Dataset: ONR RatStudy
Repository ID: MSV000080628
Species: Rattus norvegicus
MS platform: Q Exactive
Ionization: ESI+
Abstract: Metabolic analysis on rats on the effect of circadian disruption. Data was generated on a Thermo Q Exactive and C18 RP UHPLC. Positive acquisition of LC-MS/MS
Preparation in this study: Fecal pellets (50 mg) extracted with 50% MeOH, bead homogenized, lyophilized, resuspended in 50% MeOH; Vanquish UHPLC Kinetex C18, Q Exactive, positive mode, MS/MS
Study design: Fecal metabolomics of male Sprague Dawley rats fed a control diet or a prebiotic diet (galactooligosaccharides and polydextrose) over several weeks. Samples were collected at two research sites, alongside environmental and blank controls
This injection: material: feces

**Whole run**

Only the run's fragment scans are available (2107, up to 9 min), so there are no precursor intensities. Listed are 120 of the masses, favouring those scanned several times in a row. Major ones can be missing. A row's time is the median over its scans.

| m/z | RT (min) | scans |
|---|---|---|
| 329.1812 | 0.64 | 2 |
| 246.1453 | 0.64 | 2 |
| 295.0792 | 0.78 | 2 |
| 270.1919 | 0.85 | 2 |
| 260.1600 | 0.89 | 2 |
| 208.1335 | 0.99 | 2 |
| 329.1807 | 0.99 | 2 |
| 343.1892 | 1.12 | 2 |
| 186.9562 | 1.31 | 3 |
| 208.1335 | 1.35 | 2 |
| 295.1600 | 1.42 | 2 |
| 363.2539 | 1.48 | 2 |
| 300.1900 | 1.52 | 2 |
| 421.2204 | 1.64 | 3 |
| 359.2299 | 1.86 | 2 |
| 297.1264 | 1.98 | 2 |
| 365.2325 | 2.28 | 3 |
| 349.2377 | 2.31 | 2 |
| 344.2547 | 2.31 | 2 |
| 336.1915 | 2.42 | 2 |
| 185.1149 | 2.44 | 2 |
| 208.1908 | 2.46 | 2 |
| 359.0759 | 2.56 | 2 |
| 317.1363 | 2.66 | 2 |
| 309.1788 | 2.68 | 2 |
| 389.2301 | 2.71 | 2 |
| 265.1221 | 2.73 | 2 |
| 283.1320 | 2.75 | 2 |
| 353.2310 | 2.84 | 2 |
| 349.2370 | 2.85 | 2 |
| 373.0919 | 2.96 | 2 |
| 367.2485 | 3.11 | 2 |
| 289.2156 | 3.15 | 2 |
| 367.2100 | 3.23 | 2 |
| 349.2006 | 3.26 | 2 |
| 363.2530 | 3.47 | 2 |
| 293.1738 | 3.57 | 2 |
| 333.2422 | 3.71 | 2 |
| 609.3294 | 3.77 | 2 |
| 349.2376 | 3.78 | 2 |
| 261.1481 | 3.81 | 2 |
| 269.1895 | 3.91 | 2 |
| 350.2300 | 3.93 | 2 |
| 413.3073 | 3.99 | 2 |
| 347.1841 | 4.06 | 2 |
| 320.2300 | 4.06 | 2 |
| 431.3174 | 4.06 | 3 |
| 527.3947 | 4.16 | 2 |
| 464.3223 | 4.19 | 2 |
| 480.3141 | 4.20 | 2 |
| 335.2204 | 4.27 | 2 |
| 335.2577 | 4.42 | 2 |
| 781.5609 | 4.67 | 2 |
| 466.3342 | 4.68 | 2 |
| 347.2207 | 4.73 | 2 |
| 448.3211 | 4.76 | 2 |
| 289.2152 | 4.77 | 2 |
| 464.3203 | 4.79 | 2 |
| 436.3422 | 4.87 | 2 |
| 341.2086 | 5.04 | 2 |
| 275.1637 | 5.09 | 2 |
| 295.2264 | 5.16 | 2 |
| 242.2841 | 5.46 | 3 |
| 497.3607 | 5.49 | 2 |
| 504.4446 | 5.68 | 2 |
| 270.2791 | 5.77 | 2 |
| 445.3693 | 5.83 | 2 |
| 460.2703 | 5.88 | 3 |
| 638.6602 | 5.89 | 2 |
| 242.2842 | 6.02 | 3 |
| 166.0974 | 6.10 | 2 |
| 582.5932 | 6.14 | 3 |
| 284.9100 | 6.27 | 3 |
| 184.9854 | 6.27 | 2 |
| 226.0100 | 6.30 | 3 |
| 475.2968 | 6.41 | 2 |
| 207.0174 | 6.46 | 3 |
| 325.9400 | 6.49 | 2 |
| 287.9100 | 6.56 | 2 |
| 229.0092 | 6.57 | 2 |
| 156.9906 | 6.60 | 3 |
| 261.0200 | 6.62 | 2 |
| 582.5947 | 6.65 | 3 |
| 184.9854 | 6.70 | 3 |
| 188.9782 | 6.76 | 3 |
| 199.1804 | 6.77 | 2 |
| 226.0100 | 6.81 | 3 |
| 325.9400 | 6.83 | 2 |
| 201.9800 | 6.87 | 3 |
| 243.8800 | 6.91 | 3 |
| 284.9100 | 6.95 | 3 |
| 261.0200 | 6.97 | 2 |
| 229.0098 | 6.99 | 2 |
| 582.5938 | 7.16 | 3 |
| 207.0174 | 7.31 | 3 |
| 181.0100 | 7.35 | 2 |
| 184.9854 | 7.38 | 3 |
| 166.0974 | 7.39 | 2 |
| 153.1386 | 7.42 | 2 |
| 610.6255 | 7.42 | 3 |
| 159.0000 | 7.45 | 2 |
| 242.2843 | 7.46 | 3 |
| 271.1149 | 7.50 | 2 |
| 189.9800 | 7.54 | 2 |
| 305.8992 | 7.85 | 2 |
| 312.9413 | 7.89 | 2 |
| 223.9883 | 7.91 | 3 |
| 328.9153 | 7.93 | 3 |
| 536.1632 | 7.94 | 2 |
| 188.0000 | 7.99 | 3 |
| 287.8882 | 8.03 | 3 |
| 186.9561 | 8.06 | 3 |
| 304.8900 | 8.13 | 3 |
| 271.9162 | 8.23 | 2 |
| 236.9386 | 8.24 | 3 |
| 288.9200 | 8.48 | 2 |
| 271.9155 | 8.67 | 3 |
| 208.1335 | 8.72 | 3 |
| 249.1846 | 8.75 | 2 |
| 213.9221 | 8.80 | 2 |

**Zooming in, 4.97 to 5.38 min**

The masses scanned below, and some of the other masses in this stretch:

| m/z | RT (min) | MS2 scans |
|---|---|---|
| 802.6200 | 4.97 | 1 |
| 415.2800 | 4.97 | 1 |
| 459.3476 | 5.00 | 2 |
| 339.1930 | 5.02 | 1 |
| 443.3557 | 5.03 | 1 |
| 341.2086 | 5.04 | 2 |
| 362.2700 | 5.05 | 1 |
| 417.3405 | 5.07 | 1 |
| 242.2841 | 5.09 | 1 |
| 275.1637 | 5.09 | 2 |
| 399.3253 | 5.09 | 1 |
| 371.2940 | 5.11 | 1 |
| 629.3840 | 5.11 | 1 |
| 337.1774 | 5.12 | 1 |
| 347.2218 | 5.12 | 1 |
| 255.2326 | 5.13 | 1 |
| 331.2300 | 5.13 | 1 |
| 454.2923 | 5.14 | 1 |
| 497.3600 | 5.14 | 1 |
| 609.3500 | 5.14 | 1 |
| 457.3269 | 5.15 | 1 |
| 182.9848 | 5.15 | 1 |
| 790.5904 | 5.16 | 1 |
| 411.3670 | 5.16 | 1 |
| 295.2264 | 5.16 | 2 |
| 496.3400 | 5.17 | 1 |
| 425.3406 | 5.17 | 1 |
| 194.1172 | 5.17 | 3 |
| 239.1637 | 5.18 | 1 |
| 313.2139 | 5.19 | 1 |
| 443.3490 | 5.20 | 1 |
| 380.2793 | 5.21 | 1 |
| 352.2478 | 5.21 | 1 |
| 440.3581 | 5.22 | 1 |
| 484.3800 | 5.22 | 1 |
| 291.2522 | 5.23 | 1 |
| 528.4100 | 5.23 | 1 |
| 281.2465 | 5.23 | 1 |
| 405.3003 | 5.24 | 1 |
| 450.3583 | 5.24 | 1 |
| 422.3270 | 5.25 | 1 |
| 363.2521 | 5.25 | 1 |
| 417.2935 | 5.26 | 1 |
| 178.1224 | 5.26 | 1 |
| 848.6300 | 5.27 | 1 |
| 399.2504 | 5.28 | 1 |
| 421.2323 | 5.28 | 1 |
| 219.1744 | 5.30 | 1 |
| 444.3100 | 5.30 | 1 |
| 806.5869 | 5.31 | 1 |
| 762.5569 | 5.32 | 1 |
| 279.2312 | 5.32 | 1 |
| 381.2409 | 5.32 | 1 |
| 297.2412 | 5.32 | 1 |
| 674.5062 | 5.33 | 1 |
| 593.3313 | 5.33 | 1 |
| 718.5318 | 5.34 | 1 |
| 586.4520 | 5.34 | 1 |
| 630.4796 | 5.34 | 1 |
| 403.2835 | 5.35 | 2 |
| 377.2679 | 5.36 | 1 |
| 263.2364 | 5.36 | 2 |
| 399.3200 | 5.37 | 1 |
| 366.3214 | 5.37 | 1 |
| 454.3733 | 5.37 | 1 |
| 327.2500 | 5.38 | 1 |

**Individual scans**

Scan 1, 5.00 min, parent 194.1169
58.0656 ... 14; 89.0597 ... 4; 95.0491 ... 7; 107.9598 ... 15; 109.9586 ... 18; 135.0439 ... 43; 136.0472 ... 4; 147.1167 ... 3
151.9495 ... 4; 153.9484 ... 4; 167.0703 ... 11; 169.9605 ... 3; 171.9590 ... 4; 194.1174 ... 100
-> C11H16NO2+; most likely C11H15NO2 as [M+H]+. No structure assigned. Estimated probability 0.88.
Peaks: 58.0656 = C3H8N+; 95.0491 = C6H7O+ (C5H9NO lost); 135.0439 = C8H7O2+ (C3H9N lost); 194.1174 = C11H16NO2+ (precursor)

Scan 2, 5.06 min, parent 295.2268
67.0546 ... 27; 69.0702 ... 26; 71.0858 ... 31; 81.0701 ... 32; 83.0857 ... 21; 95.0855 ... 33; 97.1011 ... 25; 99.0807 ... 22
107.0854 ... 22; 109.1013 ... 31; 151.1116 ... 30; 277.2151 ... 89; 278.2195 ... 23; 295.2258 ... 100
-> Ion formula C18H31O3+; adduct and structure open. Estimated probability 1.00.
Peaks: 67.0546 = C5H7+; 69.0702 = C5H9+; 71.0858 = C5H11+; 81.0701 = C6H9+; 83.0857 = C6H11+; 95.0855 = C7H11+; 97.1011 = C7H13+; 99.0807 = C6H11O+; 107.0854 = C8H11+; 109.1013 = C8H13+; 151.1116 = C10H15O+; 277.2151 = C18H29O2+ (H2O lost); 295.2258 = C18H31O3+ (precursor)

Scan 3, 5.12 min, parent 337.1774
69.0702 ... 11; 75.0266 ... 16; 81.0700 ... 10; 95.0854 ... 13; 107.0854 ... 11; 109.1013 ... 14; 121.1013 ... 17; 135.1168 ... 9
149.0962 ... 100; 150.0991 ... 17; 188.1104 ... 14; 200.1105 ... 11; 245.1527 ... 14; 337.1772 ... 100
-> Tentatively 4-Oxoretinoic acid, CC(C=CC1=C(C)C(=O)CCC1(C)C)=CC=CC(C)=CC(=O)O or a related isomer (C20H26O3, [M+Na]+). A better scan would help confirm this. Estimated probability 0.51.
Candidates for C20H26O3 [M+Na]+, with the chance of each: 28% 4-Oxoretinoic acid, CC(C=CC1=C(C)C(=O)CCC1(C)C)=CC=CC(C)=CC(=O)O; 4% CC(C)C1=C2C3CC=C(C=O)CC(=O)C3(C)CCC2(C=O)CC1; 4% Momilactone A, C=CC1(C)CCC2C(=CC3OC(=O)C4(C)C(=O)CCC2(C)C34)C1; 3% DACP analog of retinoic acid, CC(=O)C1=C(C=CC(C)=CC=CC(C)=CC(=O)O)C(C)(C)CC1; 61% not listed
Peaks: 69.0702 = C5H9+; 81.0700 = C6H9+; 95.0854 = C7H11+; 107.0854 = C8H11+; 109.1013 = C8H13+; 121.1013 = C9H13+; 135.1168 = C10H15+; 149.0962 = C10H13O+; 337.1772 = C20H26NaO3+ (precursor)

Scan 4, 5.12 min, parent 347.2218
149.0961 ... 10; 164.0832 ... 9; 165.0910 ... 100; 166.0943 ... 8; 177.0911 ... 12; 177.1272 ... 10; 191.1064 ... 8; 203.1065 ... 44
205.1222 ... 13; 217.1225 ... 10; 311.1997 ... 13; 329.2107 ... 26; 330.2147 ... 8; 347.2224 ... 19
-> C21H31O4+; most likely C21H30O4 as [M+H]+. No structure assigned. Estimated probability 0.96.
Candidates for C21H30O4 [M+H]+, with the chance of each: 13% Cc1c(C)c2c(c(C)c1O)C=CC(C)(CCCC(C)CCC(=O)O)O2 (in silico); 87% not listed
Peaks: 149.0961 = C10H13O+; 165.0910 = C10H13O2+; 177.0911 = C11H13O2+; 177.1272 = C12H17O+; 191.1064 = C12H15O2+; 203.1065 = C13H15O2+; 205.1222 = C13H17O2+; 217.1225 = C14H17O2+; 311.1997 = C21H27O2+ (2 H2O lost); 329.2107 = C21H29O3+ (H2O lost); 347.2224 = C21H31O4+ (precursor)

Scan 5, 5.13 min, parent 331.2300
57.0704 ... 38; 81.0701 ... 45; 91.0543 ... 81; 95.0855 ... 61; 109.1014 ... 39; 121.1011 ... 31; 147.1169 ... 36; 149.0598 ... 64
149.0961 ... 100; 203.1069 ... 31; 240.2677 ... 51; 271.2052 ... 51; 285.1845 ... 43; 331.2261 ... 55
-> Low-mass fragments fit 121.1011 C9H13+, 109.1014 C8H13+, 95.0855 C7H11+, 91.0543 C7H7+, 81.0701 C6H9+, 57.0704 C4H9+. Commonly read as 91.0543 (benzyl or tropylium), though other structures fit.

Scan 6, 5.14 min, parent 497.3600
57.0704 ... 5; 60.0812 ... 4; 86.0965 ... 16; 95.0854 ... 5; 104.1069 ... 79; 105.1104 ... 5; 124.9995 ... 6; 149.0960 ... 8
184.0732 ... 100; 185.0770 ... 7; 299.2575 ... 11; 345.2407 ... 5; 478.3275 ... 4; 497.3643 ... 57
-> Low-mass fragments fit 104.1069 C5H14NO+, 95.0854 C7H11+, 86.0965 C5H12N+. Commonly read as 104.1069 (choline), though other structures fit.

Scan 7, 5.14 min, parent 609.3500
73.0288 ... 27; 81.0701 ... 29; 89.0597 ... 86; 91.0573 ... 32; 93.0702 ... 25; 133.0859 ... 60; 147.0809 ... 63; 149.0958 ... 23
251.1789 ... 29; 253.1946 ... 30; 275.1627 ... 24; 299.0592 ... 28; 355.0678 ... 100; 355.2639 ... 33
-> Low-mass fragments fit 93.0702 C7H9+, 89.0597 C4H9O2+, 81.0701 C6H9+, 73.0288 C3H5O2+. Commonly read as 89.0597 (polyethylene glycol unit), though other structures fit.

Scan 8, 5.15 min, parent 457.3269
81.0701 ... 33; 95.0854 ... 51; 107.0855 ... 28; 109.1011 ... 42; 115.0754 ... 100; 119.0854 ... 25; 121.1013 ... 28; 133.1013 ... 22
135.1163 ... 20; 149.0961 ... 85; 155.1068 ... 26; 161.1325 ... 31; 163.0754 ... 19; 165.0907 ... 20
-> Ranked ion formulas (unconfirmed): C24H45N2O6+ 0.67. The first would be C24H44N2O6 as [M+H]+. Assuming C24H45N2O6+: fragment formulas: 165.0907 C10H13O2+, 163.0754 C10H11O2+, 161.1325 C12H17+, 155.1068 C9H15O2+, 149.0961 C10H13O+, 135.1163 C10H15+, 133.1013 C10H13+, 121.1013 C9H13+, 119.0854 C9H11+, 115.0754 C6H11O2+, 109.1011 C8H13+, 107.0855 C8H11+, 95.0854 C7H11+, 81.0701 C6H9+.

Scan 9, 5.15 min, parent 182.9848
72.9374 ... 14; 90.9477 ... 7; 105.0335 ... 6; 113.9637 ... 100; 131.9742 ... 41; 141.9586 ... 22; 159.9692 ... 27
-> Likely inorganic or metal-containing ion. Estimated probability 0.80.

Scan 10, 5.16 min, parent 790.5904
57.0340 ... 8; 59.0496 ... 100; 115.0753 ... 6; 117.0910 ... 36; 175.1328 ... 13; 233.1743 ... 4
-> Likely CC(O)COC(C)COC(C)COC(C)COC(C)COC(C)COC(C)COC(C)COC(C)COC(C)COC(C)COC(C)COC(C)CO (C39H80O14, [M+NH4]+). Estimated probability 0.77. Likely class: Organooxygen compounds.
Candidates for C39H80O14 [M+NH4]+, with the chance of each: 77% CC(O)COC(C)COC(C)COC(C)COC(C)COC(C)COC(C)COC(C)COC(C)COC(C)COC(C)COC(C)COC(C)CO; 23% not listed
Peaks: 57.0340 = C3H5O+; 59.0496 = C3H7O+; 115.0753 = C6H11O2+; 117.0910 = C6H13O2+; 175.1328 = C9H19O3+; 233.1743 = C12H25O4+

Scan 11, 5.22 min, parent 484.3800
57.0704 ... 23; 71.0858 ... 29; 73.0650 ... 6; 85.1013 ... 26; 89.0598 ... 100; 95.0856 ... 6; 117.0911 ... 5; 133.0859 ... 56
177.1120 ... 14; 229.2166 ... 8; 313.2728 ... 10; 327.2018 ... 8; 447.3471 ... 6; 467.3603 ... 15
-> Tentatively CCCCCCCCCCOCCOCCOCCOCCOCCOCCOCCO or a related isomer (C24H50O8, [M+NH4]+). Estimated probability 0.67. Likely class: Organooxygen compounds.
Peaks: 57.0704 = C4H9+; 71.0858 = C5H11+; 73.0650 = C4H9O+; 85.1013 = C6H13+; 89.0598 = C4H9O2+; 95.0856 = C7H11+; 117.0911 = C6H13O2+; 133.0859 = C6H13O3+; 177.1120 = C8H17O4+; 229.2166 = C14H29O2+; 327.2018 = C14H31O8+; 467.3603 = C24H51O8+ (NH3 lost)

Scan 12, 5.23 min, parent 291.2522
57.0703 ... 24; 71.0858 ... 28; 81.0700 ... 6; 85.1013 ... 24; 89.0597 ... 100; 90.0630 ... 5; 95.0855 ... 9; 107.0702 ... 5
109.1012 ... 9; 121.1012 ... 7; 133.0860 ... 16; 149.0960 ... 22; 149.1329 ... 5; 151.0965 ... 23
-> Tentatively 2-[2-(2-decoxyethoxy)ethoxy]ethanol, CCCCCCCCCCOCCOCCOCCO or a related isomer (C16H34O4, [M+H]+). Estimated probability 0.66. Likely class: Organooxygen compounds.
Peaks: 57.0703 = C4H9+; 71.0858 = C5H11+; 81.0700 = C6H9+; 85.1013 = C6H13+; 95.0855 = C7H11+; 107.0702 = C4H11O3+; 109.1012 = C8H13+; 121.1012 = C9H13+; 149.1329 = C11H17+; 151.0965 = C6H15O4+

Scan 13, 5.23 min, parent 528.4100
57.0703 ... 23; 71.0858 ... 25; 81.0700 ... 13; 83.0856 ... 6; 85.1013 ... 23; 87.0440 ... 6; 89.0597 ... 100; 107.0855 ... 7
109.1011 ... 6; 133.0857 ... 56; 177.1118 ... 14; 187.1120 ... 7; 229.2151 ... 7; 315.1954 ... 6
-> Tentatively CCCCCCCCCCOCCOCCOCCOCCOCCOCCOCCOCCO or a related isomer (C26H54O9, [M+NH4]+). Estimated probability 0.68. Likely class: Organooxygen compounds.
Peaks: 57.0703 = C4H9+; 71.0858 = C5H11+; 81.0700 = C6H9+; 83.0856 = C6H11+; 85.1013 = C6H13+; 87.0440 = C4H7O2+; 89.0597 = C4H9O2+; 107.0855 = C8H11+; 109.1011 = C8H13+; 133.0857 = C6H13O3+; 177.1118 = C8H17O4+; 187.1120 = C13H15O+; 229.2151 = C14H29O2+

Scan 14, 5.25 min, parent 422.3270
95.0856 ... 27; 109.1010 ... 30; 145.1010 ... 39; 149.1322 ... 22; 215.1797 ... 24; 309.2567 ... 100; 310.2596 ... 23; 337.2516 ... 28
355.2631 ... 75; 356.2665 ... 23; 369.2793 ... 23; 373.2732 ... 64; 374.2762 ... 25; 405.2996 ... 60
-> Likely methyl (3alpha)-3-hydroxy-12-oxocholan-24-oate, COC(=O)CCC(C)C1CCC2C3CCC4CC(O)CCC4(C)C3CC(=O)C12C or a close isomer (C25H40O4, [M+NH4]+). Estimated probability 0.89. Likely class: Steroids and steroid derivatives.
Candidates for C25H40O4 [M+NH4]+, with the chance of each: 35% methyl (3alpha)-3-hydroxy-12-oxocholan-24-oate, COC(=O)CCC(C)C1CCC2C3CCC4CC(O)CCC4(C)C3CC(=O)C12C; 9% COC1CCC2(C)C(CCC3C2CC(=O)C2(C)C(C(C)CCC(=O)O)CCC32)C1; 3% COC(=O)CCC(C)C1CCC2C3CCC4CCCCC4(C)C3C(O)C(=O)C12C; 53% not listed
Peaks: 95.0856 = C7H11+; 109.1010 = C8H13+; 145.1010 = C11H13+; 149.1322 = C11H17+; 215.1797 = C16H23+; 309.2567 = C23H33+; 337.2516 = C24H33O+; 355.2631 = C24H35O2+; 369.2793 = C25H37O2+ (2 H2O + NH3 lost); 373.2732 = C24H37O3+; 405.2996 = C25H41O4+ (NH3 lost)

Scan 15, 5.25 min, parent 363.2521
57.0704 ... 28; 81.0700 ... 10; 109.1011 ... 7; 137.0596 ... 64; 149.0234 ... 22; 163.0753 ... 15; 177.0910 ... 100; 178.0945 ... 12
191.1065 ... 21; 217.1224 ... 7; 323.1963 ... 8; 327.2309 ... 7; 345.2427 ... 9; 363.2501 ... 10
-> Ion formula C22H35O4+; adduct and structure open. Estimated probability 1.00.
Peaks: 57.0704 = C4H9+; 81.0700 = C6H9+; 109.1011 = C8H13+; 137.0596 = C8H9O2+; 149.0234 = C8H5O3+; 163.0753 = C10H11O2+; 177.0910 = C11H13O2+; 191.1065 = C12H15O2+; 217.1224 = C14H17O2+; 327.2309 = C22H31O2+ (2 H2O lost); 345.2427 = C22H33O3+ (H2O lost); 363.2501 = C22H35O4+ (precursor)

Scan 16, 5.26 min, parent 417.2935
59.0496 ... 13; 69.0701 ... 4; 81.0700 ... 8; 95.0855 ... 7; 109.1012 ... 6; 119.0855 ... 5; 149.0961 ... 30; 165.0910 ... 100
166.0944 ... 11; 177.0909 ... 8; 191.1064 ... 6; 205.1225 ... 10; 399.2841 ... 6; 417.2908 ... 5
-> C21H41N2O6+; most likely C21H40N2O6 as [M+H]+. No structure assigned. A better scan would help confirm this. Estimated probability 0.70.
Candidates for C21H40N2O6 [M+H]+, with the chance of each: 8% CCCCCCCCCCCCCC(O)CC(=O)NCC(=O)NC(CO)C(=O)O (in silico); 3% CC(C)CCCCCCCCCCC(O)CC(=O)NCC(=O)NC(CO)C(=O)O (in silico); 89% not listed
Peaks: 59.0496 = C3H7O+; 69.0701 = C5H9+; 81.0700 = C6H9+; 95.0855 = C7H11+; 109.1012 = C8H13+; 119.0855 = C9H11+; 149.0961 = C10H13O+; 165.0910 = C10H13O2+; 177.0909 = C11H13O2+; 191.1064 = C12H15O2+; 205.1225 = C13H17O2+; 399.2841 = C21H39N2O5+ (H2O lost)

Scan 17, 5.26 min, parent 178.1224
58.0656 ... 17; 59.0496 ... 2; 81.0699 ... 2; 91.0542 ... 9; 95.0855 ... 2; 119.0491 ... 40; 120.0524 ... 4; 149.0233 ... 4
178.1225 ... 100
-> Ion formula C11H16NO+; adduct and structure open. Estimated probability 1.00.
Candidates for C11H16NO [M]+, with the chance of each: 31% (3-formylphenyl)methyl-trimethylazanium, C[N+](C)(C)Cc1cccc(C=O)c1; 27% (2-formylphenyl)methyl-trimethylazanium, C[N+](C)(C)Cc1ccccc1C=O; 16% trimethyl(phenacyl)azanium, C[N+](C)(C)CC(=O)c1ccccc1; 4% (4-formylphenyl)methyl-trimethylazanium, C[N+](C)(C)Cc1ccc(C=O)cc1; 22% not listed
Peaks: 58.0656 = C3H8N+; 59.0496 = C3H7O+; 81.0699 = C6H9+ (C5H7NO lost); 91.0542 = C7H7+ (C4H9NO lost); 95.0855 = C7H11+ (C4H5NO lost); 119.0491 = C8H7O+ (C3H9N lost); 178.1225 = C11H16NO+ (precursor)

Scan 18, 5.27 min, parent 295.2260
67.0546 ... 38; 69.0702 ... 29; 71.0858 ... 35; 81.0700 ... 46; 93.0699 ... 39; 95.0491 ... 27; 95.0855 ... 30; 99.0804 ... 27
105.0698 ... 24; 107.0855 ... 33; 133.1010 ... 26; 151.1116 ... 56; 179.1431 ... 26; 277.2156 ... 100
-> C18H31O3+; most likely C18H30O3 as [M+H]+. No structure assigned. Estimated probability 0.99. Likely class: Fatty Acyls.
Peaks: 67.0546 = C5H7+; 69.0702 = C5H9+; 71.0858 = C5H11+; 81.0700 = C6H9+; 93.0699 = C7H9+; 95.0491 = C6H7O+; 95.0855 = C7H11+; 99.0804 = C6H11O+; 105.0698 = C8H9+; 107.0855 = C8H11+; 133.1010 = C10H13+; 151.1116 = C10H15O+; 179.1431 = C12H19O+; 277.2156 = C18H29O2+ (H2O lost)

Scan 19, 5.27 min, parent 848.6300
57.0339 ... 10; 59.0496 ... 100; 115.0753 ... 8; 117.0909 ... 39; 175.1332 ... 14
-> Likely CC(O)COC(C)COC(C)COC(C)COC(C)COC(C)COC(C)COC(C)COC(C)COC(C)COC(C)COC(C)COC(C)COC(C)CO (C42H86O15, [M+NH4]+). Estimated probability 0.78. Likely class: Organooxygen compounds.
Candidates for C42H86O15 [M+NH4]+, with the chance of each: 78% CC(O)COC(C)COC(C)COC(C)COC(C)COC(C)COC(C)COC(C)COC(C)COC(C)COC(C)COC(C)COC(C)COC(C)CO; 22% not listed
Peaks: 57.0339 = C3H5O+; 59.0496 = C3H7O+; 115.0753 = C6H11O2+; 117.0909 = C6H13O2+; 175.1332 = C9H19O3+

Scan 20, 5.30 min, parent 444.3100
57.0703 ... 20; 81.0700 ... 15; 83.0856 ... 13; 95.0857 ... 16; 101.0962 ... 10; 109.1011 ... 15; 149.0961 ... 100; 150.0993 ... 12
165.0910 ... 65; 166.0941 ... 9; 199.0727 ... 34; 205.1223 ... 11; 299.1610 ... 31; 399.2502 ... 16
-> C20H47NO7P+; most likely C20H43O7P as [M+NH4]+. No structure assigned. A better scan would help confirm this. Estimated probability 0.78.
Peaks: 57.0703 = C4H9+; 81.0700 = C6H9+; 83.0856 = C6H11+; 95.0857 = C7H11+; 101.0962 = C6H13O+; 109.1011 = C8H13+; 149.0961 = C10H13O+; 165.0910 = C10H13O2+; 199.0727 = C6H16O5P+; 205.1223 = C13H17O2+; 299.1610 = C12H28O6P+; 399.2502 = C18H40O7P+ (C2H7N lost)

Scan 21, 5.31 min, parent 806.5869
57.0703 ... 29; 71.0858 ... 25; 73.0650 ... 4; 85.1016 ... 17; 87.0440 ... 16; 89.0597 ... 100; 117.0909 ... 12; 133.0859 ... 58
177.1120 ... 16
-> Tentatively CCCCCCCCCCCOCCOCCOCCOCCOCCOCCOCCOCCOCCOCCOCCOCCOCCOCCO or a related isomer (C39H80O15, [M+NH4]+). Estimated probability 0.52. Likely class: Organooxygen compounds.
Candidates for C39H80O15 [M+NH4]+, with the chance of each: 38% CCCCCCCCCCCOCCOCCOCCOCCOCCOCCOCCOCCOCCOCCOCCOCCOCCOCCO; 62% not listed
Peaks: 57.0703 = C4H9+; 71.0858 = C5H11+; 73.0650 = C4H9O+; 85.1016 = C6H13+; 87.0440 = C4H7O2+; 89.0597 = C4H9O2+; 117.0909 = C6H13O2+; 133.0859 = C6H13O3+; 177.1120 = C8H17O4+

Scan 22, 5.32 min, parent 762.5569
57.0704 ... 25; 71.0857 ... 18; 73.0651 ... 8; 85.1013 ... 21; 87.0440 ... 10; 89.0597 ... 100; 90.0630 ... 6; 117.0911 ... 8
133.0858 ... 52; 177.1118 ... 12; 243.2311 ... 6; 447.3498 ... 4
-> C37H80NO14+; most likely C37H76O14 as [M+NH4]+. No structure assigned. Estimated probability 0.87. Likely class: Organooxygen compounds.
Candidates for C37H76O14 [M+NH4]+, with the chance of each: 46% CCCCCCCCCCCOCCOCCOCCOCCOCCOCCOCCOCCOCCOCCOCCOCCOCCO; 54% not listed
Peaks: 57.0704 = C4H9+; 71.0857 = C5H11+; 73.0651 = C4H9O+; 85.1013 = C6H13+; 87.0440 = C4H7O2+; 89.0597 = C4H9O2+; 117.0911 = C6H13O2+; 133.0858 = C6H13O3+; 177.1118 = C8H17O4+; 243.2311 = C15H31O2+

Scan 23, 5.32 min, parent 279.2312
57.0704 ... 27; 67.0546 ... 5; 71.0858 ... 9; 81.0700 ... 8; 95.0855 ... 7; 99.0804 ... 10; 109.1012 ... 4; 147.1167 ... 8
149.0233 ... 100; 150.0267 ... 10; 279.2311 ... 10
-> Ion formula C18H31O2+; adduct and structure open. Much of the strong signal is not assigned to this ion.

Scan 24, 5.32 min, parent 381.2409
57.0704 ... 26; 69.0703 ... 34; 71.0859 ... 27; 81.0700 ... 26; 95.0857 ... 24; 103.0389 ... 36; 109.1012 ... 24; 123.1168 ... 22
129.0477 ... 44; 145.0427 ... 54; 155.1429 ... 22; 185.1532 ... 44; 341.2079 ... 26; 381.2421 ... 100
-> Ion formula probably C18H38O6P+. This ion alone may not settle the call. Estimated probability 0.63.
Peaks: 57.0704 = C4H9+; 69.0703 = C5H9+; 71.0859 = C5H11+; 81.0700 = C6H9+; 95.0857 = C7H11+; 103.0389 = C4H7O3+; 109.1012 = C8H13+; 123.1168 = C9H15+; 155.1429 = C10H19O+; 185.1532 = C11H21O2+; 341.2079 = C15H34O6P+ (C3H4 lost); 381.2421 = C18H38O6P+ (precursor)

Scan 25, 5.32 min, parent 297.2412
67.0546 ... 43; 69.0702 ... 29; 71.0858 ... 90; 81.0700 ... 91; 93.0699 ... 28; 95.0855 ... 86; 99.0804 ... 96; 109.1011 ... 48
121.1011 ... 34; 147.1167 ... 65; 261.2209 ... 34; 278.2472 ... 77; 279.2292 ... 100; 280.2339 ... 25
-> Ion formula C18H33O3+; adduct and structure open. Estimated probability 1.00.
Peaks: 67.0546 = C5H7+; 69.0702 = C5H9+; 71.0858 = C5H11+; 81.0700 = C6H9+; 93.0699 = C7H9+; 95.0855 = C7H11+; 99.0804 = C6H11O+; 109.1011 = C8H13+; 121.1011 = C9H13+; 147.1167 = C11H15+; 261.2209 = C18H29O+ (2 H2O lost)

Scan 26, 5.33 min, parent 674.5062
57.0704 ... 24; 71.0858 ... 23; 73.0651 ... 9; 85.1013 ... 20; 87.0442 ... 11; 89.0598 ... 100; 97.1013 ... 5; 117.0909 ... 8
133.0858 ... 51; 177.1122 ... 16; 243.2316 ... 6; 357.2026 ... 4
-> Tentatively CCCCCCCCCCCOCCOCCOCCOCCOCCOCCOCCOCCOCCOCCOCCO or a related isomer (C33H68O12, [M+NH4]+). Estimated probability 0.65. Likely class: Organooxygen compounds.
Peaks: 57.0704 = C4H9+; 71.0858 = C5H11+; 73.0651 = C4H9O+; 85.1013 = C6H13+; 87.0442 = C4H7O2+; 89.0598 = C4H9O2+; 97.1013 = C7H13+; 117.0909 = C6H13O2+; 133.0858 = C6H13O3+; 177.1122 = C8H17O4+; 243.2316 = C15H31O2+

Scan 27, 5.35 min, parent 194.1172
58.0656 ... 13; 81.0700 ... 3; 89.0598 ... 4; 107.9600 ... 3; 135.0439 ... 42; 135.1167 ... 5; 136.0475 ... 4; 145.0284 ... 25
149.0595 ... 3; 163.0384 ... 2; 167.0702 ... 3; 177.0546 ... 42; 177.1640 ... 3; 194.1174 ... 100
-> Ion formula probably C11H16NO2+.

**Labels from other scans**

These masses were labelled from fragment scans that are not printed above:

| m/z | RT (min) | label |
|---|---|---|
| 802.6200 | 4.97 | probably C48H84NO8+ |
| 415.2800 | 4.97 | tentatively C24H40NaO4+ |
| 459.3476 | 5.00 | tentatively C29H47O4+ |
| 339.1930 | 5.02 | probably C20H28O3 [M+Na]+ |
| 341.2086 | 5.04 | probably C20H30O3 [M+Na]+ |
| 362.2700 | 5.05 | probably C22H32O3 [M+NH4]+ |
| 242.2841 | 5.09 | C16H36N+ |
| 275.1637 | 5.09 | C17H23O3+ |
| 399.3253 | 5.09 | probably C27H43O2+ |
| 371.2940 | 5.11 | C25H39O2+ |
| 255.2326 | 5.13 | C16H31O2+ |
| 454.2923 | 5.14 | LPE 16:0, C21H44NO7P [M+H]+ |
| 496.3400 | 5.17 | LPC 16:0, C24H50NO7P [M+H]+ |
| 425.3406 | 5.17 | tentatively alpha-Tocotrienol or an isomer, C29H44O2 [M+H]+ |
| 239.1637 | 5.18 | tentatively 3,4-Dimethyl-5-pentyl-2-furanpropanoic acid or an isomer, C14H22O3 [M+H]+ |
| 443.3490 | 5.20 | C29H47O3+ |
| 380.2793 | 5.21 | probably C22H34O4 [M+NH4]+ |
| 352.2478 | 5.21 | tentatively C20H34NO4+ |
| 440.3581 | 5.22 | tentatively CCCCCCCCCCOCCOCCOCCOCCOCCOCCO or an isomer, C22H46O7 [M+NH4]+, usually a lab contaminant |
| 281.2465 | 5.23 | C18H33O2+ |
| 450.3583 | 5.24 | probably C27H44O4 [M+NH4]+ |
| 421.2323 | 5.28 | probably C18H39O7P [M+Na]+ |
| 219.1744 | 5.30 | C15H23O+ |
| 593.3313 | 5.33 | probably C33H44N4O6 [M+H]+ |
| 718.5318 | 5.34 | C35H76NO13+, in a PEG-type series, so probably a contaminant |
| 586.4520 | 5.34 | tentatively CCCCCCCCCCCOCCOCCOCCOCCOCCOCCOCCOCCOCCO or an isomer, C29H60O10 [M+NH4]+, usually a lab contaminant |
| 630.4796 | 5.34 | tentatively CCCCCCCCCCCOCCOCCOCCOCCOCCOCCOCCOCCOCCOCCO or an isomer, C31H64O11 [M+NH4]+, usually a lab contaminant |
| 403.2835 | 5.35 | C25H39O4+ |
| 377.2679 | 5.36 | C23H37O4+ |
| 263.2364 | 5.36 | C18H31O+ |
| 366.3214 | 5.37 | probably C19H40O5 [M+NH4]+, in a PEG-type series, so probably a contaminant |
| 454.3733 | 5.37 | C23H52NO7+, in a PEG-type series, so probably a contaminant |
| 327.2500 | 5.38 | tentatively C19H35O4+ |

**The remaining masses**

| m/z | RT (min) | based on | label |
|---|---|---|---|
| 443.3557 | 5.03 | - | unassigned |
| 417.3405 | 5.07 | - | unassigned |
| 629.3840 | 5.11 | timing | probably [2M+H]+ of the molecule that gives 337.1774 (tentatively 4-Oxoretinoic acid or an isomer) |
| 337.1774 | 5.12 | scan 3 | tentatively 4-Oxoretinoic acid or an isomer, C20H26O3 [M+Na]+ |
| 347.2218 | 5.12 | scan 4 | probably C21H30O4 [M+H]+ |
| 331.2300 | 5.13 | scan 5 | unassigned |
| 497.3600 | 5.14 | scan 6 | unassigned |
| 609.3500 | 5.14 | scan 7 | unassigned |
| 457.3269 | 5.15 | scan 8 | unassigned |
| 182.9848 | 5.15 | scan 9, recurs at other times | probably an inorganic or metal-containing ion (perhaps background, or a peak's tail) |
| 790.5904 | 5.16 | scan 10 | likely CC(O)COC(C)COC(C)COC(C)COC(C)COC(C)COC(C)COC(C)COC(C)COC(C)COC(C)COC(C)COC(C)CO, C39H80O14 [M+NH4]+, usually a lab contaminant |
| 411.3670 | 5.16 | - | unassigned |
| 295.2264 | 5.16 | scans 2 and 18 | probably C18H30O3 [M+H]+ |
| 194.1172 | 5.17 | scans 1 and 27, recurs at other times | probably C11H15NO2 [M+H]+ (perhaps background, or a peak's tail) |
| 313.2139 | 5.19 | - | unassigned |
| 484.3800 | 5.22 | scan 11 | tentatively CCCCCCCCCCOCCOCCOCCOCCOCCOCCOCCO or an isomer, C24H50O8 [M+NH4]+, usually a lab contaminant |
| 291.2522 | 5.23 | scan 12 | tentatively 2-[2-(2-decoxyethoxy)ethoxy]ethanol or an isomer, C16H34O4 [M+H]+, usually a lab contaminant |
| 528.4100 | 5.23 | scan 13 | tentatively CCCCCCCCCCOCCOCCOCCOCCOCCOCCOCCOCCO or an isomer, C26H54O9 [M+NH4]+, usually a lab contaminant |
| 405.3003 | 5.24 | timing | probably [M+H]+ of the molecule that gives 422.3270 (C25H40O4) |
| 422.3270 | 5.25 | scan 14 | likely methyl (3alpha)-3-hydroxy-12-oxocholan-24-oate or an isomer, C25H40O4 [M+NH4]+ |
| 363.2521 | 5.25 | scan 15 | C22H35O4+ |
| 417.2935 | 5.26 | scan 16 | probably C21H40N2O6 [M+H]+ |
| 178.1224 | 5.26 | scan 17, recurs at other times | C11H16NO+ (perhaps background, or a peak's tail) |
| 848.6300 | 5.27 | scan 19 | likely CC(O)COC(C)COC(C)COC(C)COC(C)COC(C)COC(C)COC(C)COC(C)COC(C)COC(C)COC(C)COC(C)COC(C)CO, C42H86O15 [M+NH4]+, usually a lab contaminant |
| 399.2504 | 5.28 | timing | probably [M+H]+ of the molecule that gives 421.2323 (C18H39O7P) |
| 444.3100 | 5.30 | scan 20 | probably C20H43O7P [M+NH4]+ |
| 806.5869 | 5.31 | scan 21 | tentatively CCCCCCCCCCCOCCOCCOCCOCCOCCOCCOCCOCCOCCOCCOCCOCCOCCOCCO or an isomer, C39H80O15 [M+NH4]+, usually a lab contaminant |
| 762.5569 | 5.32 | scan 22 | probably C37H76O14 [M+NH4]+, in a PEG-type series, so probably a contaminant |
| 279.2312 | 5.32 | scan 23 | probably C18H31O2+ (the spectrum may be mixed) |
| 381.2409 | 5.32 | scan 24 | tentatively C18H38O6P+ |
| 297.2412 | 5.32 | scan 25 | C18H33O3+ |
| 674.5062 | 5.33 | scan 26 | tentatively CCCCCCCCCCCOCCOCCOCCOCCOCCOCCOCCOCCOCCOCCOCCO or an isomer, C33H68O12 [M+NH4]+, usually a lab contaminant |
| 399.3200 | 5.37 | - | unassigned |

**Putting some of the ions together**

- At 5.12 min, 2 masses probably come from one molecule, tentatively 4-Oxoretinoic acid or an isomer (C20H26O3): 337.1774 [M+Na]+ and 629.3840 [2M+H]+.
- At 5.25 min, 2 masses probably come from one molecule, likely methyl (3alpha)-3-hydroxy-12-oxocholan-24-oate or an isomer (C25H40O4): 422.3270 [M+NH4]+ and 405.3003 [M+H]+.
- At 5.28 min, 2 masses probably come from one molecule, C18H39O7P: 421.2323 [M+Na]+ and 399.2504 [M+H]+.